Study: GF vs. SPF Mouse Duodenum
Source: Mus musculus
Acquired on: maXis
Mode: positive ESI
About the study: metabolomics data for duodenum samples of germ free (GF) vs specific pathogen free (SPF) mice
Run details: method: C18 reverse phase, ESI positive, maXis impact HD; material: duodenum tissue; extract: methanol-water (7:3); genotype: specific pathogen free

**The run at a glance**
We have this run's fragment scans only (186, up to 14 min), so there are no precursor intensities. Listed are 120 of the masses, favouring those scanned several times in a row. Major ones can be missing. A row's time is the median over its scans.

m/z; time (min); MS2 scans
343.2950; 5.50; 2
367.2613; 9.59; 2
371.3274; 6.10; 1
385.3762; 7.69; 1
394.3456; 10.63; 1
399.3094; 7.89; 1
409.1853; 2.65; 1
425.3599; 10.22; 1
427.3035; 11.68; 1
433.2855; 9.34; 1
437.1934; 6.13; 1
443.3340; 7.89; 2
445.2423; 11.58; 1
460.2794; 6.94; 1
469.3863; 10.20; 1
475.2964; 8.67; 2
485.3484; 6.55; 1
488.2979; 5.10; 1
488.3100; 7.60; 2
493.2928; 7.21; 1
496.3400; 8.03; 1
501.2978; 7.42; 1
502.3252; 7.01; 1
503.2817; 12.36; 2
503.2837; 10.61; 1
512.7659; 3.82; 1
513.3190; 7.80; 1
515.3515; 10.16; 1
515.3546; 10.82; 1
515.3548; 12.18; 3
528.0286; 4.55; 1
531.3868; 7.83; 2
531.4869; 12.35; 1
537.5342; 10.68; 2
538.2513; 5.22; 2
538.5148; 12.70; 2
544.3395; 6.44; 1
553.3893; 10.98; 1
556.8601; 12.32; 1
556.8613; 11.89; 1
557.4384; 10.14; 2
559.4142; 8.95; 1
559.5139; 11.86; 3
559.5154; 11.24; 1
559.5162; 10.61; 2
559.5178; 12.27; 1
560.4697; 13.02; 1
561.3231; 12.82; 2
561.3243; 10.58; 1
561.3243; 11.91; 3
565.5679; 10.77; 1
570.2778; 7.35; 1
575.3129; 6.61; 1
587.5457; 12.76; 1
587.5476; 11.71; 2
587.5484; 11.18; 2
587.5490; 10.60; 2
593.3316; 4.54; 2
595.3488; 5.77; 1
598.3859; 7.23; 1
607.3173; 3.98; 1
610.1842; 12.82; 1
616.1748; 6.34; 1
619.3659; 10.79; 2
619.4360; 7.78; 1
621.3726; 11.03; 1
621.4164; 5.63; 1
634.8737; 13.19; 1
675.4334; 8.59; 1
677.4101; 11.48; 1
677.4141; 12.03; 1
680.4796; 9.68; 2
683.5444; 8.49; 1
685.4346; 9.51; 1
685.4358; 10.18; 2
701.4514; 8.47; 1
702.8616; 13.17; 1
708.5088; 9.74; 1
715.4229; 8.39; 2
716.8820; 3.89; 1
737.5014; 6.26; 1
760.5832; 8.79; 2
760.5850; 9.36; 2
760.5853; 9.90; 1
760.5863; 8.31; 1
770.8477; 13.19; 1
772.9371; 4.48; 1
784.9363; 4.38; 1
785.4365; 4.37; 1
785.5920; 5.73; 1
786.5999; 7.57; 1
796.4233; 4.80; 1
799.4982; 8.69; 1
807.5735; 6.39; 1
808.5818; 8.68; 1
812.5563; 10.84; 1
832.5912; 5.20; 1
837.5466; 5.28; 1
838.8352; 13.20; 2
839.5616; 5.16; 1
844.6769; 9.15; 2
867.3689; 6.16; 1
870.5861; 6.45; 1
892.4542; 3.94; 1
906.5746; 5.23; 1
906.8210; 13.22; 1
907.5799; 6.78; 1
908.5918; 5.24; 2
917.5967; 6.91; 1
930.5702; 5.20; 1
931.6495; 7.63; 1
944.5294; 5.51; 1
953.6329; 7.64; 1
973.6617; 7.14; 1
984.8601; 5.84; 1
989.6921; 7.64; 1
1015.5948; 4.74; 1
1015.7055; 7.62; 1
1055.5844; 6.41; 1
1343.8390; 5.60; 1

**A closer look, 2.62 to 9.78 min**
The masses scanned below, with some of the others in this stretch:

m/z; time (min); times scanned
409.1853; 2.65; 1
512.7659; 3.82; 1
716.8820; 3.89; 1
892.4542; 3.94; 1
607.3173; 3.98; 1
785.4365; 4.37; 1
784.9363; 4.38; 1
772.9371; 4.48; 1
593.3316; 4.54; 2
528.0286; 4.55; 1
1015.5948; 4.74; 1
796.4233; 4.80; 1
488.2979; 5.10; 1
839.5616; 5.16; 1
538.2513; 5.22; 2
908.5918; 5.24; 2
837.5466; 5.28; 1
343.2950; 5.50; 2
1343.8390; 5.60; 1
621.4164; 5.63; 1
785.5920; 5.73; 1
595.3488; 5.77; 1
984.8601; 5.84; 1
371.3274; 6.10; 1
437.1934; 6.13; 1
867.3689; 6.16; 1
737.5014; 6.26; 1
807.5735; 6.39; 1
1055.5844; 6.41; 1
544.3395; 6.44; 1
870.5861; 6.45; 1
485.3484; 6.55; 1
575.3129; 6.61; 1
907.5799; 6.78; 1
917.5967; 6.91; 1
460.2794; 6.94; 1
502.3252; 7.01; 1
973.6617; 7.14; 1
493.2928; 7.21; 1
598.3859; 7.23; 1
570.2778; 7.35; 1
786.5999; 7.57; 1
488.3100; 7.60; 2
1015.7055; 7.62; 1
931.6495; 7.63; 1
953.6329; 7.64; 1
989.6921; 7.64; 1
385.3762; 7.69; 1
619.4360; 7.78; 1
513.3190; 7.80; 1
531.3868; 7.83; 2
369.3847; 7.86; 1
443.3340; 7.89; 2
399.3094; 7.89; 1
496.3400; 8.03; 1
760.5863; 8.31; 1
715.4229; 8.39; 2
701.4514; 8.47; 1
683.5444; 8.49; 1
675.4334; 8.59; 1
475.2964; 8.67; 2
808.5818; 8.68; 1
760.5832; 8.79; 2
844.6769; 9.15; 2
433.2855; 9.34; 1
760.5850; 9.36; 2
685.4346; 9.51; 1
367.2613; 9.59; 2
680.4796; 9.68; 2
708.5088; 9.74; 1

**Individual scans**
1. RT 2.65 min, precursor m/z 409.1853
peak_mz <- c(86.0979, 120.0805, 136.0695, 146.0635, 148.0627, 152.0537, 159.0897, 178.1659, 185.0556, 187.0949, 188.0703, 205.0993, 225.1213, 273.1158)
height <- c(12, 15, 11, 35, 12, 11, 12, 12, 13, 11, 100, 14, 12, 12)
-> Best ion formula, uncertain: C22H25N4O4+. This scan alone may not settle the call. Confidence 0.89.
Annotated peaks:
m/z 120.0805 C8H10N+
m/z 148.0627 C8H8N2O+•
m/z 185.0556 C7H9N2O4+
m/z 188.0703 C11H10NO2+
m/z 273.1158 C19H15NO+•

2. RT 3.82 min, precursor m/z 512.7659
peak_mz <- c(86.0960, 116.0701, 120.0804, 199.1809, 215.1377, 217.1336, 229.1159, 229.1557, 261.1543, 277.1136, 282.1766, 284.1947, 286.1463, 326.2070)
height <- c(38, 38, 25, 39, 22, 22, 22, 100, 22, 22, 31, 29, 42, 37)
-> Low-mass fragments fit 120.0804 C8H10N+, 116.0701 C5H10NO2+, 86.0960 C5H12N+. Possible markers: 120.0804 (phenylalanine immonium), 86.0960 (leucine or isoleucine immonium).

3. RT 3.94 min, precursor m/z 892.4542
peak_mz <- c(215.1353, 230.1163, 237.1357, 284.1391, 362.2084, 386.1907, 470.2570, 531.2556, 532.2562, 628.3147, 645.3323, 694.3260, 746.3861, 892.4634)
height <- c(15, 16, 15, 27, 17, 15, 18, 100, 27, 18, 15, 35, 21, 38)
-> Best ion formula, uncertain: C44H62N9O11+. Confidence 0.65.
Annotated peaks:
m/z 230.1163 C12H14N4O+•
m/z 284.1391 C16H18N3O2+
m/z 892.4634 precursor
Candidates for C44H61N9O11 [M+H]+, with the chance of each:
38% CC(C)C(N)C(=O)NC(C(=O)NC(Cc1ccc(O)cc1)C(=O)N1CCCC1C(=O)NC(Cc1c[nH]c2ccccc12)C(=O)NC(C(=O)NC(CCC(N)=O)C(=O)O)C(C)O)C(C)C
4% CC(C)C(N)C(=O)NC(C(=O)NC(Cc1ccc(O)cc1)C(=O)N1CCCC1C(=O)NC(Cc1c[nH]c2ccccc12)C(=O)NC(C(=O)NC(CCC(=O)O)C(N)=O)C(C)O)C(C)C (in silico)
58% not listed

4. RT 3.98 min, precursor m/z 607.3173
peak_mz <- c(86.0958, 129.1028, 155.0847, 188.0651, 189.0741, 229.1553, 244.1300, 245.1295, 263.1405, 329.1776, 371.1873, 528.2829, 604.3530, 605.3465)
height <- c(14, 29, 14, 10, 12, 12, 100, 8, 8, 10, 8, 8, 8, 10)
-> Low-mass fragments fit 129.1028 C6H13N2O+, 86.0958 C5H12N+.

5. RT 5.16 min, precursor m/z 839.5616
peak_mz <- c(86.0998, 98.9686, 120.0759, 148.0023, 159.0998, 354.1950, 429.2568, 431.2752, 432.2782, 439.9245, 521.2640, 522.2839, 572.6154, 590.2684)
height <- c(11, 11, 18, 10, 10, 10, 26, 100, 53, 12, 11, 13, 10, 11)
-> Best ion formula, uncertain: C48H80NaO10+. Confidence 0.81.
Annotated peaks:
m/z 522.2839 C28H42O9+•

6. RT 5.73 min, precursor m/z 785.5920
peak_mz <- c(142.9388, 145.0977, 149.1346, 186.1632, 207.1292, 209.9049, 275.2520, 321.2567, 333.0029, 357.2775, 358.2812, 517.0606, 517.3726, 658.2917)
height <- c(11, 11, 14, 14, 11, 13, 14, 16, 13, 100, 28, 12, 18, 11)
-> Composition C48H81O8+; not identified further.

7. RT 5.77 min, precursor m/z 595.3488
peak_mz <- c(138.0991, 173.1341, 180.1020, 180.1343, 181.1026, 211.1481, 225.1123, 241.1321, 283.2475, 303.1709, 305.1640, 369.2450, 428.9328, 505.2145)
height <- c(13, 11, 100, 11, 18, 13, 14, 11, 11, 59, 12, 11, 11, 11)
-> Best ion formula, uncertain: C33H47N4O6+. Confidence 0.60.
Annotated peaks:
m/z 180.1020 C10H14NO2+
m/z 180.1343 C6H18N3O3+
m/z 211.1481 C16H19+
m/z 225.1123 C12H17O4+
m/z 303.1709 C17H23N2O3+
m/z 305.1640 C20H21N2O+
m/z 369.2450 C27H31N+•

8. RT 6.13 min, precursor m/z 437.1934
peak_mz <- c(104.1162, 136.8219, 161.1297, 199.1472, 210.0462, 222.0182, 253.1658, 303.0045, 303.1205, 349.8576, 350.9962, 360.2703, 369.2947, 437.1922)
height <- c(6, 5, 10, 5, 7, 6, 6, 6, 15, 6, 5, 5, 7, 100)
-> Best ion formula, uncertain: C24H30NaO6+.

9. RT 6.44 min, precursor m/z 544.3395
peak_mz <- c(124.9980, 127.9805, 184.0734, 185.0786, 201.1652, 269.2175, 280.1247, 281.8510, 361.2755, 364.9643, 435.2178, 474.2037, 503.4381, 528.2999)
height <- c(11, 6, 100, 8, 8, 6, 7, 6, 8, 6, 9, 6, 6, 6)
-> Ion C28H51NO7P+, likely [M+H]+ of C28H50NO7P; structure open. Confidence 0.79. Likely class: Glycerophospholipids.
Annotated peaks:
m/z 184.0734 C5H15NO4P+

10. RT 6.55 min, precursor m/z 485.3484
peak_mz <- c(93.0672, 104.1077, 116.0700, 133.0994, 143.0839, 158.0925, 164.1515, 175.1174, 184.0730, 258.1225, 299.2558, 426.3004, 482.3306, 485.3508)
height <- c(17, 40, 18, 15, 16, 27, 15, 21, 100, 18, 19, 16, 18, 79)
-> Low-mass fragments fit 158.0925 C6H12N3O2+, 116.0700 C5H10NO2+, 104.1077 C5H14NO+. Possible markers: 104.1077 (choline).

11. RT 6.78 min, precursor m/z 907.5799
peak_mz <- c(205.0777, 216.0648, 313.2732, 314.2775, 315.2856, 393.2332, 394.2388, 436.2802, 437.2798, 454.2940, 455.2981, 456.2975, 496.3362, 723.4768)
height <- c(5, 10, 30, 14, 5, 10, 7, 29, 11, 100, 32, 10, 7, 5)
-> Composition C42H89N2O14P2+; not identified further. Confidence 1.00.
Annotated peaks:
m/z 216.0648 C12H10NO3+
m/z 313.2732 C19H37O3+
m/z 394.2388 C25H32NO3+
m/z 436.2802 C21H43NO6P+

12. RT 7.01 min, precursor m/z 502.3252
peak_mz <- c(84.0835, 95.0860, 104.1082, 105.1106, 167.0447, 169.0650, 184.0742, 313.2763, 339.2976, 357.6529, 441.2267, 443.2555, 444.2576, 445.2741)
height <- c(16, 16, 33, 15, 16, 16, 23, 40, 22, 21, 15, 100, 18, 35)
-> Best ion formula, uncertain: C24H50NNaO6P+.

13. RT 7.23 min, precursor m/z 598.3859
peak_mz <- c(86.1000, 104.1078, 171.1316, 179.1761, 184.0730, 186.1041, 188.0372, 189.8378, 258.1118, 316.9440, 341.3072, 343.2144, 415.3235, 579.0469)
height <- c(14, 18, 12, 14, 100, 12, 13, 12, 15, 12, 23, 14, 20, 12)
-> Level 3: LPC 24:5 | C32H56NO7P | [M+H]+. Double-bond position and branching are not determined.
Annotated peaks:
m/z 104.1078 C5H14NO+
m/z 184.0730 C5H15NO4P+
m/z 258.1118 C15H16NO3+
m/z 341.3072 C24H39N+•
m/z 343.2144 C21H29NO3+•
m/z 415.3235 C30H41N+•

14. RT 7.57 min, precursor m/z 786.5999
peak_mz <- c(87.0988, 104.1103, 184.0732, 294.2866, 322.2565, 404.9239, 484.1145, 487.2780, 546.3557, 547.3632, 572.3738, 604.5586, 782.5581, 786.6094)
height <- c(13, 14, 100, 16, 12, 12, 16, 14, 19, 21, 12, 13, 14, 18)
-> Lipid: PC 36:2 (C44H84NO8P, [M+H]+).
Annotated peaks:
m/z 184.0732 C5H15NO4P+
m/z 546.3557 C28H53NO7P+
m/z 572.3738 C30H55NO7P+
m/z 786.6094 precursor

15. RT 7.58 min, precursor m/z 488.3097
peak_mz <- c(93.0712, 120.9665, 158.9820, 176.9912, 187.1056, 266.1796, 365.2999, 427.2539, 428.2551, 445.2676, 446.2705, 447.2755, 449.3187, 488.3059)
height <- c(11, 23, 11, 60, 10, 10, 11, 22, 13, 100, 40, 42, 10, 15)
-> Likely the lipid LPE O-18:1 (C23H48NO6P, [M+Na]+).

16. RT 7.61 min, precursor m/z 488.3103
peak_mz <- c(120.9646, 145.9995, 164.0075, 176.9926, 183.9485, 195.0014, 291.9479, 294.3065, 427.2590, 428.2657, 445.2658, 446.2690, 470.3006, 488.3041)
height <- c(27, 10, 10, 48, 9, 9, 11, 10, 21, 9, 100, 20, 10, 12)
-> Composition C23H48NNaO6P+; not identified further.

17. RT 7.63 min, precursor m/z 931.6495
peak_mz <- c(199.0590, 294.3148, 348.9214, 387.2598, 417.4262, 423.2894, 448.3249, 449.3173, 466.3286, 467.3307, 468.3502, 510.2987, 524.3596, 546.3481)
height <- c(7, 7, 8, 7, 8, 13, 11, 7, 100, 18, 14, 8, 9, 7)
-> Comes out with scan 15, and the two masses fit one molecule, C23H48NO6P, as [M+Na]+ there and [2M+H]+ here. The ion is then C46H97N2O12P2+.
Annotated peaks:
m/z 294.3148 C20H40N+
m/z 466.3286 C23H49NO6P+

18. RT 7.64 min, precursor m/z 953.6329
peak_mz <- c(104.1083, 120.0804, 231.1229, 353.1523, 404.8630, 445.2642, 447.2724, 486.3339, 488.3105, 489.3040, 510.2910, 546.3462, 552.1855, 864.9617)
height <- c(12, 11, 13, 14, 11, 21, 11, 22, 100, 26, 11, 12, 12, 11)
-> Elutes with scan 15, and the two masses fit one molecule, C23H48NO6P, as [M+Na]+ there and [2M+Na]+ here. Tentatively the lipid LPE O-18:1 (C23H48NO6P, [2M+Na]+). Another ion of the same compound would help confirm this. Confidence 0.70.
Annotated peaks:
m/z 120.0804 C8H10N+
m/z 488.3105 C23H48NNaO6P+

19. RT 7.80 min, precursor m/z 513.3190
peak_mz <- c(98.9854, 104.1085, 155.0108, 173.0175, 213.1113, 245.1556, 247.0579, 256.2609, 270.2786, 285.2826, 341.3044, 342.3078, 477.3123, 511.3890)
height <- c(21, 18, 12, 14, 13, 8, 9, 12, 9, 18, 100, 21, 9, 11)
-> Tentatively the lipid LPG 18:0 (C24H49O9P, [M+H]+). Confidence 0.52.
Annotated peaks:
m/z 155.0108 C3H8O5P+
m/z 213.1113 C11H17O4+
m/z 247.0579 C6H16O8P+
m/z 341.3044 C21H41O3+

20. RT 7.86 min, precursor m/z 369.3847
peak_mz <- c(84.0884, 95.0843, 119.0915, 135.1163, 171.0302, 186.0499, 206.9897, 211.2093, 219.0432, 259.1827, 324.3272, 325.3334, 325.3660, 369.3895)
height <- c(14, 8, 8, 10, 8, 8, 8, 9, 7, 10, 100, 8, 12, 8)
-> Ion C23H49N2O+, likely [M+H]+ of C23H48N2O; structure open. This scan alone may not settle the call. Confidence 0.80.
Annotated peaks:
m/z 135.1163 C10H15+
m/z 324.3272 C21H42NO+
Candidates for C23H48N2O [M+H]+, with the chance of each:
31% Stearamidopropyl dimethylamine, CCCCCCCCCCCCCCCCCC(=O)NCCCN(C)C
12% N-[3-(dimethylamino)propyl]-16-methylheptadecanamide, CC(C)CCCCCCCCCCCCCCC(=O)NCCCN(C)C
3% N-[1-(dimethylamino)propan-2-yl]octadecanamide, CCCCCCCCCCCCCCCCCC(=O)NC(C)CN(C)C
54% not listed

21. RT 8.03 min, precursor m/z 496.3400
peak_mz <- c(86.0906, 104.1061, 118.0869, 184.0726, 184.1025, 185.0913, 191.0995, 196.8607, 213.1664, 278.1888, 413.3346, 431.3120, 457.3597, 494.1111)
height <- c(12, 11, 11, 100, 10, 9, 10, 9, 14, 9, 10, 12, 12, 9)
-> Level 3: LPC 16:0 | C24H50NO7P | [M+H]+.
Annotated peaks:
m/z 104.1061 C5H14NO+
m/z 118.0869 C5H12NO2+
m/z 184.0726 C5H15NO4P+
m/z 278.1888 C13H29NO3P+

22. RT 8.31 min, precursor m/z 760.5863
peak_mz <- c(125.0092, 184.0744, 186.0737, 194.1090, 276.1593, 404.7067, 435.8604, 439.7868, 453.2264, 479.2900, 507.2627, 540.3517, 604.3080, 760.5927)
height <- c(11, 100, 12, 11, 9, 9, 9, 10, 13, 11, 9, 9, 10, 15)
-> PC 34:1, C42H82NO8P, [M+H]+; phosphatidylcholine by its class-specific fragments.
Annotated peaks:
m/z 276.1593 C16H22NO3+
m/z 760.5927 precursor

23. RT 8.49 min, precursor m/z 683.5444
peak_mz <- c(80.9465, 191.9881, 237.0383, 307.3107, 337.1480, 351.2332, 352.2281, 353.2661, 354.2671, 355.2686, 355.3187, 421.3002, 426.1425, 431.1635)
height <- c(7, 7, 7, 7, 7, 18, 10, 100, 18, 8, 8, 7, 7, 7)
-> Composition C38H76NaO8+; not identified further. This scan alone may not settle the call. Confidence 0.93.
Annotated peaks:
m/z 353.2661 C19H38NaO4+

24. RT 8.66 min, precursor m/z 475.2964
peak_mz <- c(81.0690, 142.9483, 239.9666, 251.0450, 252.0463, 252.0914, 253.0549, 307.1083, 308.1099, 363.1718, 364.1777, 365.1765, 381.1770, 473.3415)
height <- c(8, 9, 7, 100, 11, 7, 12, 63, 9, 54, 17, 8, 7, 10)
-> Best ion formula, uncertain: C28H44O4P+.

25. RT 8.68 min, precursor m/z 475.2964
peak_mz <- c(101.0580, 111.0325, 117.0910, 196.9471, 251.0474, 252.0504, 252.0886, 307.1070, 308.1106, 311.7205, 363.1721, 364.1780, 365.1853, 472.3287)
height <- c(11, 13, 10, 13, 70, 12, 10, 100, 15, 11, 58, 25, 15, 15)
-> Ion C28H44O4P+, likely [M+H]+ of C28H43O4P; structure open.

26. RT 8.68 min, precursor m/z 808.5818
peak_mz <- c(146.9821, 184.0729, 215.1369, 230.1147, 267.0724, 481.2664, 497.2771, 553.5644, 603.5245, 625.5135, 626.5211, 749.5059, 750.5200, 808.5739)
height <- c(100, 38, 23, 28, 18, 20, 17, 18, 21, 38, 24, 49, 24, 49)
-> Best ion formula, uncertain: C44H84NNaO8P+. Confidence 0.65.
Annotated peaks:
m/z 146.9821 C2H5NaO4P+
m/z 749.5059 C41H75NaO8P+
m/z 750.5200 C41H76NaO8P+•
m/z 808.5739 precursor

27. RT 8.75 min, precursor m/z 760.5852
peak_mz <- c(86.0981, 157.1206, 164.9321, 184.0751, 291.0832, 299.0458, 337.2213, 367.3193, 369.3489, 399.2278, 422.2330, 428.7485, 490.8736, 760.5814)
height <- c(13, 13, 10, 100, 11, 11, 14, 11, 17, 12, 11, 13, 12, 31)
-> Likely the lipid PC 34:1 (C42H82NO8P, [M+H]+).

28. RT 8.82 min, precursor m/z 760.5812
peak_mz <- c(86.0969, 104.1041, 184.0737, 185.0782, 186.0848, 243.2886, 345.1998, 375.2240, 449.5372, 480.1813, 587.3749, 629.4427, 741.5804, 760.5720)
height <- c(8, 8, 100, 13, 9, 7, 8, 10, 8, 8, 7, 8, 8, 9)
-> phosphatidylcholine; PC 34:1; C42H82NO8P; [M+H]+.
Annotated peaks:
m/z 86.0969 C5H12N+
m/z 184.0737 C5H15NO4P+

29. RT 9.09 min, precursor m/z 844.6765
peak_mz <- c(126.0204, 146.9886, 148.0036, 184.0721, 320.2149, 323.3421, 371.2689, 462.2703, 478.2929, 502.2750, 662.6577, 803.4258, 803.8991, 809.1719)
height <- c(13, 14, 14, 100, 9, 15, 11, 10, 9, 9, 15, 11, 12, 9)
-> Lipid: PC 40:1 (C48H94NO8P, [M+H]+).
Annotated peaks:
m/z 478.2929 C23H45NO7P+

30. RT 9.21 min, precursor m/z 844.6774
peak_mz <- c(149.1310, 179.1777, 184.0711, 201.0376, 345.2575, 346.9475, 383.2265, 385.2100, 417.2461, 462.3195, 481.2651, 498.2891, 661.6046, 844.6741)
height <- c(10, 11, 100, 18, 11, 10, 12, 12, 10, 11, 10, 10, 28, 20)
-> Best ion formula, uncertain: C48H95NO8P+.

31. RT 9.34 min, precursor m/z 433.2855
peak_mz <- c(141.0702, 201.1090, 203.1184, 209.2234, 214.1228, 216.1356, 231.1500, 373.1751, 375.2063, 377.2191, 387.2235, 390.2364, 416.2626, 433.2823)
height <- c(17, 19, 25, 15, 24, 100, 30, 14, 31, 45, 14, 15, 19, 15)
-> Ion C28H37N2O2+, likely [M+H]+ of C28H36N2O2; structure open.

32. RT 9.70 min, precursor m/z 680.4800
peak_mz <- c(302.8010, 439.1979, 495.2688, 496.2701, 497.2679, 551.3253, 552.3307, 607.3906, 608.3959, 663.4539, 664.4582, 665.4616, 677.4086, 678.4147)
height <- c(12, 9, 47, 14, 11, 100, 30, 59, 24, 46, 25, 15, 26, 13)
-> Best ion formula, uncertain: C42H67NO4P+. This scan alone may not settle the call.

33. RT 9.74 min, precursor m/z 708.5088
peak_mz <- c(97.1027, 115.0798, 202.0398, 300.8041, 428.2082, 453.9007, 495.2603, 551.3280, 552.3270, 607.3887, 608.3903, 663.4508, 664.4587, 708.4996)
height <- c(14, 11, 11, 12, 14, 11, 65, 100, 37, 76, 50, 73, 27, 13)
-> Precursor loses C2H7N to 663.4508.

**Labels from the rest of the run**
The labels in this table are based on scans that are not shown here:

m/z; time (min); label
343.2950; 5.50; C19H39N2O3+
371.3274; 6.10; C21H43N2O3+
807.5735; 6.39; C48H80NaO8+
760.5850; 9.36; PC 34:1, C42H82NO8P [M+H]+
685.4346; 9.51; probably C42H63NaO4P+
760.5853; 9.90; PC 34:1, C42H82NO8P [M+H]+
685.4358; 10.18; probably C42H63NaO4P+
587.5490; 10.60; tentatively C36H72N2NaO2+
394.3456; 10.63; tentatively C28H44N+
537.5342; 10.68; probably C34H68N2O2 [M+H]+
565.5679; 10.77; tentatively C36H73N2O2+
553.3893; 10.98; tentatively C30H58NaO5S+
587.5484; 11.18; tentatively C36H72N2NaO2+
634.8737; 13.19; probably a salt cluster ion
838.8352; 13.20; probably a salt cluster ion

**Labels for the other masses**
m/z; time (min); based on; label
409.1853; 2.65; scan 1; tentatively C22H25N4O4+
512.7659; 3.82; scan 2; unknown
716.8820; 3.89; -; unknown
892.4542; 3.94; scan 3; tentatively C44H62N9O11+
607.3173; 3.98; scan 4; unknown
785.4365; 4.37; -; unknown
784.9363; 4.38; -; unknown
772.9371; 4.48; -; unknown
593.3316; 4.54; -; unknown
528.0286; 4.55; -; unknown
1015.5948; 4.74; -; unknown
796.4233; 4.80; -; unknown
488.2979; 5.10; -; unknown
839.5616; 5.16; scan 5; tentatively C48H80NaO10+
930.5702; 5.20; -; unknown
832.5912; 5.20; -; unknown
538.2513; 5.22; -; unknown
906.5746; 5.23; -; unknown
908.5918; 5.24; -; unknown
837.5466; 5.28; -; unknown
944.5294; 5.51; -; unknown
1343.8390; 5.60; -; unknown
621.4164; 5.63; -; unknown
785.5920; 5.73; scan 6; probably C48H81O8+
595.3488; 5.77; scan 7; tentatively C33H47N4O6+
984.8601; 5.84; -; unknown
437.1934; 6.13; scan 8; tentatively C24H30NaO6+
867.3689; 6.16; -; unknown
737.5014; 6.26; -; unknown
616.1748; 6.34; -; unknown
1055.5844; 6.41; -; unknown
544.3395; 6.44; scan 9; probably C28H50NO7P [M+H]+
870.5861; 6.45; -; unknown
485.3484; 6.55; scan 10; unknown
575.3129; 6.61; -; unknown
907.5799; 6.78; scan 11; C42H89N2O14P2+
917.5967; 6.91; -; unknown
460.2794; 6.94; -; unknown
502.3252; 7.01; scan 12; tentatively C24H50NNaO6P+
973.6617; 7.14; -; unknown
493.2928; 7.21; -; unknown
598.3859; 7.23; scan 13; LPC 24:5, C32H56NO7P [M+H]+
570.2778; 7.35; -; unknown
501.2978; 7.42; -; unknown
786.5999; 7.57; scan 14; PC 36:2, C44H84NO8P [M+H]+
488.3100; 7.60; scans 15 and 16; likely LPE O-18:1, C23H48NO6P [M+Na]+
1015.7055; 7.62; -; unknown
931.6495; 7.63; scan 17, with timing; probably [2M+H]+ of the molecule that gives 488.3100 (likely LPE O-18:1)
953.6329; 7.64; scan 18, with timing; probably [2M+Na]+ of the molecule that gives 488.3100 (likely LPE O-18:1)
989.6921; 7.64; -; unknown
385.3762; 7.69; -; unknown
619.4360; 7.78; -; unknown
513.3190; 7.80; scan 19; tentatively LPG 18:0, C24H49O9P [M+H]+
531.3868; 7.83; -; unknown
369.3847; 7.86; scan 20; probably C23H48N2O [M+H]+
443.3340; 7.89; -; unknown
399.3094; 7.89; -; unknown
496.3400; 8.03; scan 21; LPC 16:0, C24H50NO7P [M+H]+
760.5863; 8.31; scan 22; PC 34:1, C42H82NO8P [M+H]+
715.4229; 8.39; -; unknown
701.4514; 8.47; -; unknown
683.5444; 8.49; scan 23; probably C38H76NaO8+
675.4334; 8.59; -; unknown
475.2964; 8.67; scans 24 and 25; probably C28H43O4P [M+H]+
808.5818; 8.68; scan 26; tentatively C44H84NNaO8P+
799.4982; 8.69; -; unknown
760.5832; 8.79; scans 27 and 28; likely PC 34:1, C42H82NO8P [M+H]+
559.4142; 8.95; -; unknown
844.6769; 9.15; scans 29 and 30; PC 40:1, C48H94NO8P [M+H]+
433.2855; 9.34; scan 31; probably C28H36N2O2 [M+H]+
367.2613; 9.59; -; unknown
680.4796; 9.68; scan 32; tentatively C42H67NO4P+
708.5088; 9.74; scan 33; unknown
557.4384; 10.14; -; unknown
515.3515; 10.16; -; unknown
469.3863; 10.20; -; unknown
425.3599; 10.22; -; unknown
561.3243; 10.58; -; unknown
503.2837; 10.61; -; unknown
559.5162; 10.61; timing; probably [M+Na]+ of the molecule that gives 537.5342 (C34H68N2O2)
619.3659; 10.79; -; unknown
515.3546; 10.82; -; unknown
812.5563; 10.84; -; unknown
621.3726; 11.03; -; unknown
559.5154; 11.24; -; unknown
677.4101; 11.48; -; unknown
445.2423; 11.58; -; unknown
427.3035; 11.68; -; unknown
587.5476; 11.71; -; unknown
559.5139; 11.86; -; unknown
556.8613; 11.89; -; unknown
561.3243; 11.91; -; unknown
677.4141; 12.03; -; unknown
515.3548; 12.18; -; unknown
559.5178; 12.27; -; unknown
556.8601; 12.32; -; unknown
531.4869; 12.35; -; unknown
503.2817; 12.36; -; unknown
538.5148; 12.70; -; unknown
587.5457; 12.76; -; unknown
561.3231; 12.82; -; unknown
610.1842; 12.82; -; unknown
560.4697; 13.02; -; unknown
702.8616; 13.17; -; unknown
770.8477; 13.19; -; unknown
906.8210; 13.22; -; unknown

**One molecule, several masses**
- At 7.60 min, 3 masses probably come from one molecule, likely LPE O-18:1 (C23H48NO6P): 488.3100 [M+Na]+, 931.6495 [2M+H]+ and 953.6329 [2M+Na]+.
- At 10.68 min, 2 masses probably come from one molecule, C34H68N2O2: 537.5342 [M+H]+ and 559.5162 [M+Na]+.